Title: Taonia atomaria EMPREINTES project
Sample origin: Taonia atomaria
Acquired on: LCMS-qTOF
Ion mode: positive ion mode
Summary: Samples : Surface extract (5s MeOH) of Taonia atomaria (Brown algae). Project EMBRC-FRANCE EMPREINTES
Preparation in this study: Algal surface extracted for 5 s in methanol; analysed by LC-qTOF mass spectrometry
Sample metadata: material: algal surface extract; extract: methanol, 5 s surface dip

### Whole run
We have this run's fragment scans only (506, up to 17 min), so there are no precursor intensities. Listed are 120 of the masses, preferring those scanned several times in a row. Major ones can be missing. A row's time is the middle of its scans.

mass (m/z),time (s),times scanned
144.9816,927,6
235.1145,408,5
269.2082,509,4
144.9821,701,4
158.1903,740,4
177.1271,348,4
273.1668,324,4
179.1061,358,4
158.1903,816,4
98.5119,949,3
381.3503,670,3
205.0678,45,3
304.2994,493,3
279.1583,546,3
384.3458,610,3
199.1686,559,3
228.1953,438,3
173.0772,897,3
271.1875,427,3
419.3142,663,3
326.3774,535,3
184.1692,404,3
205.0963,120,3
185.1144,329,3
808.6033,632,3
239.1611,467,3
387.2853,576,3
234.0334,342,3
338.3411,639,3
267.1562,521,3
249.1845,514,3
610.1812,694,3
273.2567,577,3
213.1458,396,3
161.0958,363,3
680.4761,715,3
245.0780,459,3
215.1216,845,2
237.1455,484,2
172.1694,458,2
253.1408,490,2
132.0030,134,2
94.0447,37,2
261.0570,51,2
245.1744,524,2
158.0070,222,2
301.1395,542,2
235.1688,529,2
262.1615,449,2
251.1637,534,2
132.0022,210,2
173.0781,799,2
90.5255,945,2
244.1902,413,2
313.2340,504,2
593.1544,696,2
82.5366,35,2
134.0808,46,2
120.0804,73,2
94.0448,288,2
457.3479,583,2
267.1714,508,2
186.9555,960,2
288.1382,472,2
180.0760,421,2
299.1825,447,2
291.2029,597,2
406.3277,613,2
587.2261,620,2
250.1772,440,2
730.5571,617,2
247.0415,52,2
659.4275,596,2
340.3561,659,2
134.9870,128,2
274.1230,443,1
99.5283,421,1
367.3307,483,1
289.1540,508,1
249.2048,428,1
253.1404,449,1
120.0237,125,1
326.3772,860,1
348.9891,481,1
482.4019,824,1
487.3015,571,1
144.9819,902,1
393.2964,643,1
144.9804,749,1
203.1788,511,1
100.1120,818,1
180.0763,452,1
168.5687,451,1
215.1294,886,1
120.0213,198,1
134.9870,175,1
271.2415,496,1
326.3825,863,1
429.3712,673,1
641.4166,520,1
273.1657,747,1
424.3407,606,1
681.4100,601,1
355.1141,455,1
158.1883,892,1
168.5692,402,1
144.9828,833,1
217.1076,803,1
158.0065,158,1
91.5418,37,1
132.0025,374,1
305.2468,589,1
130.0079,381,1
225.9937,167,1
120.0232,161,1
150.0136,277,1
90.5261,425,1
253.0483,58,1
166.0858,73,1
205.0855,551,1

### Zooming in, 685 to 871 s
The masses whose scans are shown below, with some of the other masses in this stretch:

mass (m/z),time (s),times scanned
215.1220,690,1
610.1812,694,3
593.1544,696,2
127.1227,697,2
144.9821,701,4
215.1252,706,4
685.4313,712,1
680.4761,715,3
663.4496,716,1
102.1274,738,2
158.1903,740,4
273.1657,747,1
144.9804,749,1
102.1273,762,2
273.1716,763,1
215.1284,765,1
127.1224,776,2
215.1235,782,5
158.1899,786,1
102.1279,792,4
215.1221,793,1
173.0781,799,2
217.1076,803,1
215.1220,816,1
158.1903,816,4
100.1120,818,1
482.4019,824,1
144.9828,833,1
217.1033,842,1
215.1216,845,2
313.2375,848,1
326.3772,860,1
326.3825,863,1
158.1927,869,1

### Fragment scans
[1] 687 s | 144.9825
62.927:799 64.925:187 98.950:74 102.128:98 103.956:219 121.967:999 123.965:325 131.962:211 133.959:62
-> Likely inorganic or metal-containing ion. (p = 0.80)

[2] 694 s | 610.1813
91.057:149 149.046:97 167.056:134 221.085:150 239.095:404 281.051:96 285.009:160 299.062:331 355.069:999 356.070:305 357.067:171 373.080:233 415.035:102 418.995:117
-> Likely siloxane background ion. (p = 0.95)

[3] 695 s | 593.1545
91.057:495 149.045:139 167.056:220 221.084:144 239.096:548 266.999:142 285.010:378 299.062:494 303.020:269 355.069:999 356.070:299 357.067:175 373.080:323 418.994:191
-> Likely siloxane background ion. (p = 0.95)

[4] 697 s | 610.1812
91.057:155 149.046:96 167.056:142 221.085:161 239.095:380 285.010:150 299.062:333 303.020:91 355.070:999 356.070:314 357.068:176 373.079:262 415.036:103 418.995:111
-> Likely siloxane background ion. (p = 0.95)

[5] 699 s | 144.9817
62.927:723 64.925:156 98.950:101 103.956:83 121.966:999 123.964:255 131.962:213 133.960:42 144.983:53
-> Likely inorganic or metal-containing ion. (p = 0.80)

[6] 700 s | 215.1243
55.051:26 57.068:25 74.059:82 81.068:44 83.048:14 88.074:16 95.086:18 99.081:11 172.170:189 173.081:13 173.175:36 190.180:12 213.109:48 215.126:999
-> Tentative composition C9H20NaO4+.

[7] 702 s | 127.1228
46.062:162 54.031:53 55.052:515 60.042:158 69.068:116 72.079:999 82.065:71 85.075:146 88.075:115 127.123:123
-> Tentative composition C7H15N2+. This scan alone may not settle the call.

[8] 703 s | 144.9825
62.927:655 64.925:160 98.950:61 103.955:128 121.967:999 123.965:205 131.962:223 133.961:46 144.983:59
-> Likely inorganic or metal-containing ion. (p = 0.80)

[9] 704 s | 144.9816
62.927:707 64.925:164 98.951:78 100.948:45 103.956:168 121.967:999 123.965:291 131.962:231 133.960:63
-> Likely inorganic or metal-containing ion. (p = 0.80)

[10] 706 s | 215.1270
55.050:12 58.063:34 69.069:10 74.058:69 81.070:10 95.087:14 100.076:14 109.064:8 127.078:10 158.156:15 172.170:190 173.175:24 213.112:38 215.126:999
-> Tentative composition C11H19O4+. The call may need more than this one scan.

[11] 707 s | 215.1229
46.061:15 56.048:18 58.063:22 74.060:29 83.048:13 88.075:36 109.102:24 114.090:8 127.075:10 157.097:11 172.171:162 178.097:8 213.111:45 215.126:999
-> Low-mass fragments fit 109.102 C8H13+, 74.060 C3H8NO+. Formula: undetermined. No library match.

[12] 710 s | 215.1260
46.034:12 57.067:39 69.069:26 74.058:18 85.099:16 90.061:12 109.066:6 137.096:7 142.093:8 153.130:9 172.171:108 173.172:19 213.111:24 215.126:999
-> Losses from the precursor: C6H10O4 to 69.069. Low-mass fragments fit 69.069 C5H9+. Formula: undetermined. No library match.

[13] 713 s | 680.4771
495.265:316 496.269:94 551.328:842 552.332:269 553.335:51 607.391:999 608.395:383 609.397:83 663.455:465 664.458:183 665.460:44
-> [M+NH4]+ of C42H63O4P, probably Tris(2,4-di-tert-butylphenyl)phosphate, CC(C)(C)c1ccc(OP(=O)(Oc2ccc(C(C)(C)C)cc2C(C)(C)C)Oc2ccc(C(C)(C)C)cc2C(C)(C)C)c(C(C)(C)C)c1. (p = 0.80). Class: Organic phosphoric acids and derivatives.
Assigned peaks:
495.265 C30H40O4P+
551.328 C34H48O4P+
607.391 C38H56O4P+ (C4H11N lost)
663.455 C42H64O4P+ (NH3 lost)
Candidates for C42H63O4P [M+NH4]+, with the chance of each:
Tris(2,4-di-tert-butylphenyl)phosphate, CC(C)(C)c1ccc(OP(=O)(Oc2ccc(C(C)(C)C)cc2C(C)(C)C)Oc2ccc(C(C)(C)C)cc2C(C)(C)C)c(C(C)(C)C)c1: 80%
other: 20%

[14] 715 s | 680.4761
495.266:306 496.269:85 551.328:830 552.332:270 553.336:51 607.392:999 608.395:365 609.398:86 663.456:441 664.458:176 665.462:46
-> [M+NH4]+ of C42H63O4P, probably Tris(2,4-di-tert-butylphenyl)phosphate, CC(C)(C)c1ccc(OP(=O)(Oc2ccc(C(C)(C)C)cc2C(C)(C)C)Oc2ccc(C(C)(C)C)cc2C(C)(C)C)c(C(C)(C)C)c1. (p = 0.80). Class: Organic phosphoric acids and derivatives.
Assigned peaks:
495.266 C30H40O4P+
551.328 C34H48O4P+
607.392 C38H56O4P+ (C4H11N lost)
663.456 C42H64O4P+ (NH3 lost)
Candidates for C42H63O4P [M+NH4]+, with the chance of each:
Tris(2,4-di-tert-butylphenyl)phosphate, CC(C)(C)c1ccc(OP(=O)(Oc2ccc(C(C)(C)C)cc2C(C)(C)C)Oc2ccc(C(C)(C)C)cc2C(C)(C)C)c(C(C)(C)C)c1: 80%
other: 20%

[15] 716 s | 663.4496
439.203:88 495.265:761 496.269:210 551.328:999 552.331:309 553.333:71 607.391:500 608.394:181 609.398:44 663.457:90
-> Appears at about the same time as scan 13, and the two masses fit one molecule, C42H63O4P, as [M+NH4]+ there and [M+H]+ here. Tris(2,4-di-tert-butylphenyl)phosphate, C42H63O4P, [M+H]+, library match (level 2). SMILES CC(C)(C)c1ccc(OP(=O)(Oc2ccc(C(C)(C)C)cc2C(C)(C)C)Oc2ccc(C(C)(C)C)cc2C(C)(C)C)c(C(C)(C)C)c1. Belongs to Organic acids and derivatives / Organic phosphoric acids and derivatives.
Assigned peaks:
439.203 C26H32O4P+
495.265 C30H40O4P+
551.328 C34H48O4P+
607.391 C38H56O4P+ (C4H8 lost)
663.457 C42H64O4P+ (precursor)

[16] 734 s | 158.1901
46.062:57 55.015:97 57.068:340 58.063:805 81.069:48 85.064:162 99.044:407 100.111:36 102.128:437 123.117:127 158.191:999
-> Ion formula C10H24N+; adduct and structure open.

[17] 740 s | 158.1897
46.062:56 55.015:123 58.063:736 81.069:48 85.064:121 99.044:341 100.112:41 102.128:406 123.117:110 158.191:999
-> Ion formula C10H24N+; adduct and structure open. Some main peaks are unassigned, so the spectrum may be mixed.

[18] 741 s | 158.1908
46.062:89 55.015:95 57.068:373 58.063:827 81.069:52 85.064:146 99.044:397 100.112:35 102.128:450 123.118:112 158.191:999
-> Ion formula C10H24N+; adduct and structure open. Some main peaks are unassigned, so the spectrum may be mixed.

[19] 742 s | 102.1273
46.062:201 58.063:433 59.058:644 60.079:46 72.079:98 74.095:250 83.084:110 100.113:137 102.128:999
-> Ion formula C6H16N+; adduct and structure open. This scan alone may not settle the call. Some main peaks are unassigned, so the spectrum may be mixed.

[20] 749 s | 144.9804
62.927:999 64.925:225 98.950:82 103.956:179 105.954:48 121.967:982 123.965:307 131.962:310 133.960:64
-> Likely inorganic or metal-containing ion. (p = 0.80)

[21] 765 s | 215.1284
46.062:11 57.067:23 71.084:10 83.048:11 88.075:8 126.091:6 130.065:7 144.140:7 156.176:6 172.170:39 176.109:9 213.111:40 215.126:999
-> Low-mass fragments fit 130.065 C9H8N+. Often a marker: 130.065 (indole methylene); isomers are possible. Formula: undetermined. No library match.

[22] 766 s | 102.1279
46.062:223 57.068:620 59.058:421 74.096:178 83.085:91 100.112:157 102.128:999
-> Ion formula C6H16N+; adduct and structure open. This scan alone may not settle the call.

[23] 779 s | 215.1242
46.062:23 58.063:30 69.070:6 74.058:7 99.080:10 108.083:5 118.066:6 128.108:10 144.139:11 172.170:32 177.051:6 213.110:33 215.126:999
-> Formula: undetermined. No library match.

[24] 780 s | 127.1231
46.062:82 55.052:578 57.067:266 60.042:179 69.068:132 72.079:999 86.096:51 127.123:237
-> Tentative composition C7H15N2+. This scan alone may not settle the call.

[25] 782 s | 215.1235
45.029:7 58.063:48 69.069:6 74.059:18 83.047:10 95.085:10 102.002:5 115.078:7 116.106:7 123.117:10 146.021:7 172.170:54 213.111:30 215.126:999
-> Low-mass fragments fit 123.117 C9H15+. Formula: undetermined. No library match.

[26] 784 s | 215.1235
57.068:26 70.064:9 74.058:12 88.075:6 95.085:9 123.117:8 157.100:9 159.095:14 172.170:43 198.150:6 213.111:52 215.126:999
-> Formula: undetermined. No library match.

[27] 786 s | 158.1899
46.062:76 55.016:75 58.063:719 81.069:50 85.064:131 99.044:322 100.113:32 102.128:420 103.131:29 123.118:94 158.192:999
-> Ion formula C10H24N+; adduct and structure open.

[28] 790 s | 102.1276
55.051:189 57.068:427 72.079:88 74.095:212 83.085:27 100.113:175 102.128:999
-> Ion formula C6H16N+; adduct and structure open. This scan alone may not settle the call.

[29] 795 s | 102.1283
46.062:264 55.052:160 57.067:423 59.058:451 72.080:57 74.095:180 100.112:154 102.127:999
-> Low-mass fragments fit 100.112 C6H14N+, 74.095 C4H12N+, 72.080 C4H10N+. Formula: undetermined. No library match.

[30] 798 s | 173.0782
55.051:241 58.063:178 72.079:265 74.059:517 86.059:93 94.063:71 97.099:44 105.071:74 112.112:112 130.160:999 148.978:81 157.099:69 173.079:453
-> Formula: undetermined. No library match.

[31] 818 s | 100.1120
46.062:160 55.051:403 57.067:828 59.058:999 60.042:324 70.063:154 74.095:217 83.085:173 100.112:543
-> Tentative composition C6H14N+. This scan alone may not settle the call. Some main peaks are unassigned, so the spectrum may be mixed.

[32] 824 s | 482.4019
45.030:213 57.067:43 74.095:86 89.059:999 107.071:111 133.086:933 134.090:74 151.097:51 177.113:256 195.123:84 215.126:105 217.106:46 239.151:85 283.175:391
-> C25H56NO7+; most likely C25H52O7 as [M+NH4]+. No structure assigned. (p = 0.87). Class: Organooxygen compounds.
Assigned peaks:
107.071 C4H11O3+
151.097 C6H15O4+
195.123 C8H19O5+
217.106 C10H17O5+
283.175 C12H27O7+
Candidates for C25H52O7 [M+NH4]+, with the chance of each:
CCCCCCCCCCCCCOCCOCCOCCOCCOCCOCCO: 27%
CCCCCCCCCCCC(C)OCCOCCOCCOCCOCCOCCO (in silico): 8%
other: 65%

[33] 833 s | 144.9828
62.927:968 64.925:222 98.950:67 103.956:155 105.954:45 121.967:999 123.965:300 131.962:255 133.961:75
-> Likely inorganic or metal-containing ion. (p = 0.80)

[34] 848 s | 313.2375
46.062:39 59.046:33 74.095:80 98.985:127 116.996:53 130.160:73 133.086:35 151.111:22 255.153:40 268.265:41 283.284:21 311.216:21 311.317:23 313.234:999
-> Low-mass fragments fit 130.160 C8H20N+. Formula: undetermined. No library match.

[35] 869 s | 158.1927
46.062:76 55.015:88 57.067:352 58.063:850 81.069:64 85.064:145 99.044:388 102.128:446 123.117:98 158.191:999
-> Formula: undetermined. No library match.

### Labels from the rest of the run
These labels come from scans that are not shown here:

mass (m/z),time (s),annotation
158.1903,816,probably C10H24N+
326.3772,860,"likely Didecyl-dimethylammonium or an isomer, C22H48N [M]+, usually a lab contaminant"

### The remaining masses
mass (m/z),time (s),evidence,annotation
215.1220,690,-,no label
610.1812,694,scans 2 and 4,probably a siloxane background ion
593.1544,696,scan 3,probably a siloxane background ion
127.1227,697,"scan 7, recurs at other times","tentatively C7H15N2+ (perhaps background, or a peak's tail)"
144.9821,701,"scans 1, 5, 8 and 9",probably an inorganic or metal-containing ion
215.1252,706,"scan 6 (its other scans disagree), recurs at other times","tentatively C9H20NaO4+ (perhaps background, or a peak's tail)"
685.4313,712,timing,"probably [M+Na]+ of the molecule that gives 663.4496 (putatively Tris(2,4-di-tert-butylphenyl)phosphate), usually a lab contaminant"
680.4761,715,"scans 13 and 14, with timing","probably [M+NH4]+ of the molecule that gives 663.4496 (putatively Tris(2,4-di-tert-butylphenyl)phosphate), usually a lab contaminant"
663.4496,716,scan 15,"putatively Tris(2,4-di-tert-butylphenyl)phosphate, C42H63O4P [M+H]+, usually a lab contaminant"
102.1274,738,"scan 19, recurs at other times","probably C6H16N+ (the spectrum may be mixed) (perhaps background, or a peak's tail)"
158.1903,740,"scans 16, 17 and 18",probably C10H24N+
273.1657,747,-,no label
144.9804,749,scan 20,probably an inorganic or metal-containing ion
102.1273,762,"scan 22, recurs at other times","probably C6H16N+ (perhaps background, or a peak's tail)"
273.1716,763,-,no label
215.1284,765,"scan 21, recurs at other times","no label (perhaps background, or a peak's tail)"
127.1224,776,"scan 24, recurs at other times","tentatively C7H15N2+ (perhaps background, or a peak's tail)"
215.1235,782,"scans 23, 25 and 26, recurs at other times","no label (perhaps background, or a peak's tail)"
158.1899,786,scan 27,probably C10H24N+
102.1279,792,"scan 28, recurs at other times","probably C6H16N+ (perhaps background, or a peak's tail)"
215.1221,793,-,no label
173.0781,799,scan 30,no label
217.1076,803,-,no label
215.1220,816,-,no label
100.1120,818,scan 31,tentatively C6H14N+ (the spectrum may be mixed)
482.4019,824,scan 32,probably C25H52O7 [M+NH4]+
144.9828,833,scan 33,probably an inorganic or metal-containing ion
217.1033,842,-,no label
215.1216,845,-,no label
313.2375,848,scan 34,no label
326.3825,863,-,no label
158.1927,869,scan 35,no label

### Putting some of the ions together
- At 716 s, 3 masses probably come from one molecule, putatively Tris(2,4-di-tert-butylphenyl)phosphate (C42H63O4P), usually a lab contaminant: 663.4496 [M+H]+, 685.4313 [M+Na]+ and 680.4761 [M+NH4]+.